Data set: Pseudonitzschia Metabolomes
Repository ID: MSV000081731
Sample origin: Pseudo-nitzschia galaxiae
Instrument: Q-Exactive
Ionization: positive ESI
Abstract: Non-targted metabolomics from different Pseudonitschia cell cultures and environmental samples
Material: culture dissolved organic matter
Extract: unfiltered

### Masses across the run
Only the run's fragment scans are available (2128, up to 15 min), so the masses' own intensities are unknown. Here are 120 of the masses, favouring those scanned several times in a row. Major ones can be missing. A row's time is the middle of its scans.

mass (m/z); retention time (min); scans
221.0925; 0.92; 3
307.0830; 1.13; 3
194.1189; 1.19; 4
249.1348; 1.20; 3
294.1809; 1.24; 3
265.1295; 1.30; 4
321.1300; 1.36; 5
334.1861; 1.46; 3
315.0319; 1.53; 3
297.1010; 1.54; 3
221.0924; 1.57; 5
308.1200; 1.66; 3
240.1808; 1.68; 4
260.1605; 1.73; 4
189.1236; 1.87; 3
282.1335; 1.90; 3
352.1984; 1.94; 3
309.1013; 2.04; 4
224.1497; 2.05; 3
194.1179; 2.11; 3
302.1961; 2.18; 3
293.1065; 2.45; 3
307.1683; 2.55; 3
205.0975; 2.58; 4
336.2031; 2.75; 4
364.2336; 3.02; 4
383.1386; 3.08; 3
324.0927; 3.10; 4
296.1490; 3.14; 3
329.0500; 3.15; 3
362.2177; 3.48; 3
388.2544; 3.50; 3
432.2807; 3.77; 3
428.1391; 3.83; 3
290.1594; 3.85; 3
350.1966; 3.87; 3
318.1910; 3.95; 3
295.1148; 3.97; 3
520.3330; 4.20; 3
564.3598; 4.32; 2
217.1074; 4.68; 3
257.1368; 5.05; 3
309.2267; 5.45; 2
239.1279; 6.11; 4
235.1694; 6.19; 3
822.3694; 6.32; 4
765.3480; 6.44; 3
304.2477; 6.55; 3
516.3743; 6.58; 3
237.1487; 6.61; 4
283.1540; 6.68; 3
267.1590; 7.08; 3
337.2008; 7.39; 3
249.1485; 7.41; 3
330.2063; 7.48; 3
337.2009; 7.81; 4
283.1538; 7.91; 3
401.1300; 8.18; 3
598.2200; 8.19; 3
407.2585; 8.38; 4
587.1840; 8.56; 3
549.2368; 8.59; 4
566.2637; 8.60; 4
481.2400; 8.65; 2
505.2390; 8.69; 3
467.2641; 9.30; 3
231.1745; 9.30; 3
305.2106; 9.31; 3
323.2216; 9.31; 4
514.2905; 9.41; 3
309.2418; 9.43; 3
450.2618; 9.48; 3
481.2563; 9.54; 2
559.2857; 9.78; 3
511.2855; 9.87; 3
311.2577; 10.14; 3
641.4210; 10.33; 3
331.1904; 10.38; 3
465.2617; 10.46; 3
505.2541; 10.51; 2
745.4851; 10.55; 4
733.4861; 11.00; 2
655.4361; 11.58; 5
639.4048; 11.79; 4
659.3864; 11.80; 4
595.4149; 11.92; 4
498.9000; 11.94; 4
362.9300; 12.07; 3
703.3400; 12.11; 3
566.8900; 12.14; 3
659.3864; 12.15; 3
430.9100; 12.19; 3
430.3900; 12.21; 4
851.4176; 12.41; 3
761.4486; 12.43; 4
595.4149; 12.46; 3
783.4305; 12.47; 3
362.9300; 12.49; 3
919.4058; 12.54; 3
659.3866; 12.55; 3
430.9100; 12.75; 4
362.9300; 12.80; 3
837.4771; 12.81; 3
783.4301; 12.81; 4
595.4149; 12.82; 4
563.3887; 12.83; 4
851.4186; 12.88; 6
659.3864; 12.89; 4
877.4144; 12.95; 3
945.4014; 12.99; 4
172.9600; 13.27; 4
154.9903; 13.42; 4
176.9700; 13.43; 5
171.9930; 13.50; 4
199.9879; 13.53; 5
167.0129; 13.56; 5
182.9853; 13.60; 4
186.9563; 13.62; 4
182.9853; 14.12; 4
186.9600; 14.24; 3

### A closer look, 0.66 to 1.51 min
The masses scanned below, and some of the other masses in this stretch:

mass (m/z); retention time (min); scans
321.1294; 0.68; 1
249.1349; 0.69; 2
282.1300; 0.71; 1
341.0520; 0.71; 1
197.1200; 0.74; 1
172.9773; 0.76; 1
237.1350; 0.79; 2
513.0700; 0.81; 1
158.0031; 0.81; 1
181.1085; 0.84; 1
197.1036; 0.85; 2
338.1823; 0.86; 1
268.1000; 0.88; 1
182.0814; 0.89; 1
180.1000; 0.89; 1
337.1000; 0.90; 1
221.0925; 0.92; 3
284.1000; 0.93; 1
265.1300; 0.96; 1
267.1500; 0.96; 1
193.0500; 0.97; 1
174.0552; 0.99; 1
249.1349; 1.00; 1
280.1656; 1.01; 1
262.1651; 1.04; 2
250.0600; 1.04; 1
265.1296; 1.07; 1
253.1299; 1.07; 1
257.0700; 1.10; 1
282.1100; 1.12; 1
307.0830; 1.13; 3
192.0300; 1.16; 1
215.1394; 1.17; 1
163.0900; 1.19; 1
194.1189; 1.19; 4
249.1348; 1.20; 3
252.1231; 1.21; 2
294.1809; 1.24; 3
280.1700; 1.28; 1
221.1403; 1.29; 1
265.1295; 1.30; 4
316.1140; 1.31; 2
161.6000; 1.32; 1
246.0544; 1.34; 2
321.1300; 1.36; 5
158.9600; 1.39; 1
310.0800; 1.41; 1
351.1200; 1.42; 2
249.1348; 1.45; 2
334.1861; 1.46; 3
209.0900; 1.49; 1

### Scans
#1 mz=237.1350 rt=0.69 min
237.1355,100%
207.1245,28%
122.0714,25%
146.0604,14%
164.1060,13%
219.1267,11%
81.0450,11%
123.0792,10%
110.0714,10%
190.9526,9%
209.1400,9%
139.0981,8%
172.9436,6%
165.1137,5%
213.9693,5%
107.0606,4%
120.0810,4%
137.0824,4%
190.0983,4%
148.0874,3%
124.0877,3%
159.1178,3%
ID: Best ion formula, uncertain: C11H17N4O2+.
Annotated peaks: 81.0450: C4H5N2+; 107.0606: C6H7N2+; 110.0714: C5H8N3+; 120.0810: C8H10N+; 122.0714: C6H8N3+; 123.0792: C6H9N3+•; 124.0877: C6H10N3+; 137.0824: C6H9N4+; 139.0981: C6H11N4+ loss of C5H6O2; 146.0604: C9H8NO+ loss of C2H9N3O; 148.0874: C8H10N3+ loss of C3H7NO2; 164.1060: C8H12N4+•; 165.1137: C8H13N4+ loss of C3H4O2; 190.0983: C10H12N3O+ loss of CH5NO; 207.1245: C10H15N4O+ loss of CH2O; 209.1400: C10H17N4O+ loss of CO; 237.1355: C11H17N4O2+ (precursor)

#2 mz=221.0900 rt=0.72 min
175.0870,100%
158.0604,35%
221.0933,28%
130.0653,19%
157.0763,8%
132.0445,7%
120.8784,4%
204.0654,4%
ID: C11H13N2O3+; most likely C11H12N2O3 as [M+H]+. No structure assigned. Class: Carboxylic acids and derivatives.
Annotated peaks: 130.0653: C9H8N+ loss of C2H5NO3; 132.0445: C8H6NO+ loss of C3H7NO2; 157.0763: C10H9N2+ loss of CH2O2 + H2O; 158.0604: C10H8NO+ loss of CH5NO2; 175.0870: C10H11N2O+ loss of CH2O2; 204.0654: C11H10NO3+ loss of NH3; 221.0933: C11H13N2O3+ (precursor)
Chance of each structure: Oxindolylalanine, NC(CC1C(=O)Nc2ccccc21)C(=O)O as [M+H]+: 0.10; 2-hydroxy-tryptophan, NC(Cc1c(O)[nH]c2ccccc12)C(=O)O as [M+H]+: 0.06; NC(Cc1cccc(CC(=O)NO)c1)C(=O)O as [M+H-H2O]+: 0.03; something else: 0.81

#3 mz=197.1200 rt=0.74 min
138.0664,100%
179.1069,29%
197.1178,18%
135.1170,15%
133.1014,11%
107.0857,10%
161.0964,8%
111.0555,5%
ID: The ion is C11H17O3+.

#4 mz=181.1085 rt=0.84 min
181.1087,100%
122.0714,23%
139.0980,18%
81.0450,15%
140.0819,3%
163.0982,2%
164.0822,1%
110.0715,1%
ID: The ion is C8H13N4O+. Class: Diazines.
Annotated peaks: 81.0450: C4H5N2+; 110.0715: C5H8N3+ loss of C3H5NO; 122.0714: C6H8N3+ loss of C2H5NO; 139.0980: C6H11N4+ loss of C2H2O; 140.0819: C6H10N3O+ loss of C2H3N; 163.0982: C8H11N4+ loss of H2O; 164.0822: C8H10N3O+ loss of NH3; 181.1087: C8H13N4O+ (precursor)

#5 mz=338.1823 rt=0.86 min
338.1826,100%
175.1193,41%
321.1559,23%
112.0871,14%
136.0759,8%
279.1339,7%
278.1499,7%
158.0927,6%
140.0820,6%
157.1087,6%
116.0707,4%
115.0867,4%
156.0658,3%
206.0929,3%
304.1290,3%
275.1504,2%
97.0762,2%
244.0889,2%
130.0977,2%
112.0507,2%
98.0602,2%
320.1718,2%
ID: C15H24N5O4+; most likely C15H23N5O4 as [M+H]+. No structure assigned. Class: Carboxylic acids and derivatives.
Annotated peaks: 97.0762: C5H9N2+; 112.0871: C5H10N3+; 115.0867: C5H11N2O+; 116.0707: C5H10NO2+; 130.0977: C5H12N3O+; 136.0759: C8H10NO+; 140.0820: C6H10N3O+; 156.0658: C7H10NO3+; 157.1087: C6H13N4O+; 158.0927: C6H12N3O2+; 175.1193: C6H15N4O2+; 206.0929: C10H12N3O2+; 275.1504: C14H19N4O2+ loss of CH5NO2; 278.1499: C14H20N3O3+ loss of CH4N2O; 279.1339: C14H19N2O4+ loss of CH5N3; 321.1559: C15H21N4O4+ loss of NH3; 338.1826: C15H24N5O4+ (precursor)
Chance of each structure for C15H23N5O4 [M+H]+: Arginyltyrosine, N=C(N)NCCCC(N)C(=O)NC(Cc1ccc(O)cc1)C(=O)O: 0.44; Kyotorphin, N=C(N)NCCCC(NC(=O)C(N)Cc1ccc(O)cc1)C(=O)O: 0.25; something else: 0.31

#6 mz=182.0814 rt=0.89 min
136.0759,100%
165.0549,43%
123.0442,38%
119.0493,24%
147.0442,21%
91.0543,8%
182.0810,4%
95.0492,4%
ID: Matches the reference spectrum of Tyrosine. Formula C9H11NO3, ion [M+H]+, structure NC(Cc1ccc(O)cc1)C(=O)O.
Annotated peaks: 91.0543: C7H7+ loss of C2H5NO3; 95.0492: C6H7O+ loss of C3H5NO2; 119.0493: C8H7O+ loss of CH5NO2; 123.0442: C7H7O2+ loss of C2H5NO; 136.0759: C8H10NO+ loss of CH2O2; 147.0442: C9H7O2+ loss of H2O + NH3; 165.0549: C9H9O3+ loss of NH3; 182.0810: C9H12NO3+ (precursor)

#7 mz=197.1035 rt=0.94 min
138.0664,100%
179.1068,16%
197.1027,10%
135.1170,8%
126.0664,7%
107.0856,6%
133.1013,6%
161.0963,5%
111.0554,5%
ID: C8H13N4O2+; most likely C8H12N4O2 as [M+H]+. No structure assigned. Class: Carboxylic acids and derivatives.
Annotated peaks: 111.0554: C5H7N2O+ loss of C3H6N2O; 126.0664: C5H8N3O+ loss of C3H5NO; 138.0664: C6H8N3O+ loss of C2H5NO; 197.1027: C8H13N4O2+ (precursor)

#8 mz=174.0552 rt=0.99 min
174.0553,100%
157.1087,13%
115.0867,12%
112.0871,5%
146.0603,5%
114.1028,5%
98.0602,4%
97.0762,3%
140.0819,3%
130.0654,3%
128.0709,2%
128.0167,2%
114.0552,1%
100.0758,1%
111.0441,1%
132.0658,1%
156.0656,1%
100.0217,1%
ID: Best ion formula, uncertain: C10H8NO2+. This spectrum alone may not be enough to confirm it.

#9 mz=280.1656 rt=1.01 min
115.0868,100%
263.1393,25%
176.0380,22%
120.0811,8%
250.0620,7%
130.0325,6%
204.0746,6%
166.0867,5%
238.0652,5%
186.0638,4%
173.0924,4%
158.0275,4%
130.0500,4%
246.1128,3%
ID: C14H22N3O3+; most likely C14H21N3O3 as [M+H]+. No structure assigned. Class: Carboxylic acids and derivatives.
Annotated peaks: 115.0868: C5H11N2O+; 120.0811: C8H10N+; 166.0867: C9H12NO2+; 263.1393: C14H19N2O3+ loss of NH3
Chance of each structure for C14H21N3O3 [M+H]+: 2-[[(2R)-2,5-diaminopentanoyl]amino]-3-phenylpropanoic acid, NCCCC(N)C(=O)NC(Cc1ccccc1)C(=O)O (in silico): 0.13; something else: 0.87

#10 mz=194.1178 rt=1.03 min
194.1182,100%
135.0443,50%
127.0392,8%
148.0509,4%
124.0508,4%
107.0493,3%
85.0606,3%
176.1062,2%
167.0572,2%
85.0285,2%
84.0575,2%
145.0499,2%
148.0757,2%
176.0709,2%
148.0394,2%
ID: The ion is C11H16NO2+.
Annotated peaks: 85.0285: C4H5O2+; 107.0493: C7H7O+ loss of C4H9NO; 135.0443: C8H7O2+ loss of C3H9N; 176.1062: C11H14NO+ loss of H2O; 194.1182: C11H16NO2+ (precursor)

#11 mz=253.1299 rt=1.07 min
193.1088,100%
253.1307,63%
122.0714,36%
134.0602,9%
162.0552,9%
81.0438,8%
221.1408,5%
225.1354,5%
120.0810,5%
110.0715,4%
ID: The ion is C11H17N4O3+.
Annotated peaks: 120.0810: C8H10N+; 122.0714: C6H8N3+; 134.0602: C8H8NO+; 162.0552: C9H8NO2+ loss of C2H9N3O; 193.1088: C9H13N4O+ loss of C2H4O2; 225.1354: C10H17N4O2+ loss of CO; 253.1307: C11H17N4O3+ (precursor)
Chance of each structure for C11H16N4O3 [M+H]+: CC(=O)OCCC(=O)NCc1cnc(C)nc1N (in silico): 0.13; something else: 0.87

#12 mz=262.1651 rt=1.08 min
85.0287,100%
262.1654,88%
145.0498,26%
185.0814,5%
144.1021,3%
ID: CAR 5:0;O, C12H23NO5, [M+H]+; acylcarnitine by its class-specific fragments.
Annotated peaks: 85.0287: C4H5O2+; 145.0498: C6H9O4+; 185.0814: C9H13O4+; 262.1654: C12H24NO5+ (precursor)

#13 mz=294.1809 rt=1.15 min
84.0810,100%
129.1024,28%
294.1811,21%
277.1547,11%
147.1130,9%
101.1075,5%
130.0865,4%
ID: Tentatively Lysylphenylalanine, NCCCCC(N)C(=O)NC(Cc1ccccc1)C(=O)O or a related isomer (C15H23N3O3, [M+H]+).
Annotated peaks: 84.0810: C5H10N+; 101.1075: C5H13N2+; 129.1024: C6H13N2O+; 147.1130: C6H15N2O2+; 277.1547: C15H21N2O3+ loss of NH3; 294.1811: C15H24N3O3+ (precursor)

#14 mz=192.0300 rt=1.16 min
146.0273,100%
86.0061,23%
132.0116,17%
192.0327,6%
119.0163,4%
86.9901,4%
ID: C6H10NO4S+; most likely C6H9NO4S as [M+H]+. No structure assigned. Class: Carboxylic acids and derivatives.
Annotated peaks: 86.0061: C3H4NS+; 132.0116: C4H6NO2S+ loss of C2H4O2; 146.0273: C5H8NO2S+ loss of CH2O2; 192.0327: C6H10NO4S+ (precursor)

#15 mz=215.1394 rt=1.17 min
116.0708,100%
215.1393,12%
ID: C10H19N2O3+; most likely C10H18N2O3 as [M+H]+. No structure assigned. Class: Carboxylic acids and derivatives.
Annotated peaks: 116.0708: C5H10NO2+ loss of C5H9NO; 215.1393: C10H19N2O3+ (precursor)

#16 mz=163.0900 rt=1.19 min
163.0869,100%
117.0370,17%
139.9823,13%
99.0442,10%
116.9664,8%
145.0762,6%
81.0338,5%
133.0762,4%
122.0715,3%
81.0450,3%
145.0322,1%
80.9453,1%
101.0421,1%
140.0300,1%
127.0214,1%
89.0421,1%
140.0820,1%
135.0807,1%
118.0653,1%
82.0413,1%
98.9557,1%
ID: No confident match or formula.

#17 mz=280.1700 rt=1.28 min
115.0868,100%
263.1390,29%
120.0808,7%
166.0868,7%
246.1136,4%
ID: By mass alone: 120.0808 C8H10N+, 115.0868 C5H11N2O+.

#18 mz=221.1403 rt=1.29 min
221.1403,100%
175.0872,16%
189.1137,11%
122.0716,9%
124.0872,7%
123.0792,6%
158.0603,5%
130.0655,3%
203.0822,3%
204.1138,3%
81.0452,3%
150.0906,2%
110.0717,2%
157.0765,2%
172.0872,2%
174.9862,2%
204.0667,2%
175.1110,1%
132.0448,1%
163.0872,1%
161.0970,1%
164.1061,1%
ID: Best ion formula, uncertain: C11H17N4O+. This spectrum alone may not be enough to confirm it.
Annotated peaks: 81.0452: C4H5N2+; 110.0717: C5H8N3+; 122.0716: C6H8N3+ loss of C5H9NO; 123.0792: C6H9N3+•; 124.0872: C6H10N3+ loss of C5H7NO; 130.0655: C9H8N+ loss of C2H9N3O; 132.0448: C8H6NO+ loss of C3H11N3; 157.0765: C10H9N2+; 163.0872: C9H11N2O+ loss of C2H6N2; 172.0872: C10H10N3+; 175.0872: C10H11N2O+ loss of CH6N2; 189.1137: C10H13N4+ loss of CH4O; 204.1138: C11H14N3O+ loss of NH3; 221.1403: C11H17N4O+ (precursor)

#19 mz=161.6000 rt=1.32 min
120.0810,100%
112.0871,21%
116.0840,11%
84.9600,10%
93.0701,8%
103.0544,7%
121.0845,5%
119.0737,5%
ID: Unassigned.

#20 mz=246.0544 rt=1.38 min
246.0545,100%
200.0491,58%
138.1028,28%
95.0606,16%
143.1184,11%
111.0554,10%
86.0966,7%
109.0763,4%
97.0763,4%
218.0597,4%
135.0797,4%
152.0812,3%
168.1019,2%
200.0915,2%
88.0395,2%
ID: Best ion formula, uncertain: C8H12N3O4S+. This scan alone may not settle the call.
Annotated peaks: 86.0966: C5H12N+; 95.0606: C5H7N2+; 97.0763: C5H9N2+; 109.0763: C6H9N2+; 111.0554: C5H7N2O+; 138.1028: C7H12N3+; 152.0812: C7H10N3O+ loss of CH2O3S; 200.0491: C7H10N3O2S+ loss of CH2O2; 218.0597: C7H12N3O3S+ loss of CO; 246.0545: C8H12N3O4S+ (precursor)

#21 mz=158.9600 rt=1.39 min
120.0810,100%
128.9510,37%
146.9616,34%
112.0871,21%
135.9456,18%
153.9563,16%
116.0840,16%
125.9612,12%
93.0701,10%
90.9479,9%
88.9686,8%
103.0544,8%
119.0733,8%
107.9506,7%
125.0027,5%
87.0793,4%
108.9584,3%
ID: Reads as inorganic or metal-containing ion. This scan alone may not settle the call.

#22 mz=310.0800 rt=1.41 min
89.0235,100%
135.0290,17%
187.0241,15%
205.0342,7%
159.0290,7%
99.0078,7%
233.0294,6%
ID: Candidate ion formulas, none certain: C9H17N3O7P+ 0.34. By mass alone: 159.0290 C6H7O5+, 99.0078 C4H3O3+, 89.0235 C3H5O3+.

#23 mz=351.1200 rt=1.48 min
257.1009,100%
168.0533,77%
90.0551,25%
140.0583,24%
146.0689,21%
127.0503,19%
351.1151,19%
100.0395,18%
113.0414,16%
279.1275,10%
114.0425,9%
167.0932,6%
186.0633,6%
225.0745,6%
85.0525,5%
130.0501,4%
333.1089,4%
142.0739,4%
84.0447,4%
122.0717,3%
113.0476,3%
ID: By mass alone: 167.0932 C7H11N4O+, 127.0503 C5H7N2O2+, 100.0395 C4H6NO2+, 90.0551 C3H8NO2+.

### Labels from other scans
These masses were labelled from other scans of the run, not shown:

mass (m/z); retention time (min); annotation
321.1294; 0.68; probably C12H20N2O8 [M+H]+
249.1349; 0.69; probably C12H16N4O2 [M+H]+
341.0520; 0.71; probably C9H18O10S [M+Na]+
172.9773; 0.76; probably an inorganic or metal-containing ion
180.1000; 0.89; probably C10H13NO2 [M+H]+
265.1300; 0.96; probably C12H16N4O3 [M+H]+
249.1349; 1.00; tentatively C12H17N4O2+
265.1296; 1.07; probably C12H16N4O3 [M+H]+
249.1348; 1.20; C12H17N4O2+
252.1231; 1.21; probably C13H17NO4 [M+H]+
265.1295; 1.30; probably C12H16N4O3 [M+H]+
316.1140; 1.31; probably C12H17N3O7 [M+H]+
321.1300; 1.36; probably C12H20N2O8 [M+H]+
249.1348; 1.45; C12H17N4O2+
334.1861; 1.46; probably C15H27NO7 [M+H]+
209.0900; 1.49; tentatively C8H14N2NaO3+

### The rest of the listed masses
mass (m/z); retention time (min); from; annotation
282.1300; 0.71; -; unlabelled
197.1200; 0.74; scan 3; probably C11H17O3+
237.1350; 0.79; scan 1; tentatively C11H17N4O2+
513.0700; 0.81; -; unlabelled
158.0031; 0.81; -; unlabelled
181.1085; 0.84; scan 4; C8H13N4O+
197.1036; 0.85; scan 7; probably C8H12N4O2 [M+H]+
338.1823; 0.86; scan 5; probably C15H23N5O4 [M+H]+
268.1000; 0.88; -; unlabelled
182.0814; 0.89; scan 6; putatively Tyrosine, C9H11NO3 [M+H]+
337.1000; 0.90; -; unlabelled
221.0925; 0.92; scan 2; probably C11H12N2O3 [M+H]+
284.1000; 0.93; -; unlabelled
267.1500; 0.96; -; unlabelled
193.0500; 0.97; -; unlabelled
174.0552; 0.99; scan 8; tentatively C10H8NO2+
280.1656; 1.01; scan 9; probably C14H21N3O3 [M+H]+
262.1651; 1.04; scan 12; CAR 5:0;O, C12H23NO5 [M+H]+
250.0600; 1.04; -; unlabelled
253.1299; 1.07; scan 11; C11H17N4O3+
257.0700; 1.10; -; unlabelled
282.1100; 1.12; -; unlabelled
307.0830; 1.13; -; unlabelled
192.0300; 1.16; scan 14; probably C6H9NO4S [M+H]+
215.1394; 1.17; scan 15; probably C10H18N2O3 [M+H]+
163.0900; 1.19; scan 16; unlabelled
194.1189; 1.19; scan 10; C11H16NO2+
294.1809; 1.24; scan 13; tentatively Lysylphenylalanine or an isomer, C15H23N3O3 [M+H]+
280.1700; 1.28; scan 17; unlabelled
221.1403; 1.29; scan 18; tentatively C11H17N4O+
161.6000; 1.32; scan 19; unlabelled
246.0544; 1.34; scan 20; tentatively C8H12N3O4S+
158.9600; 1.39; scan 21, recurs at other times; probably an inorganic or metal-containing ion (perhaps background, or a peak's tail)
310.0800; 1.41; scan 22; unlabelled
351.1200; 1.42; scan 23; unlabelled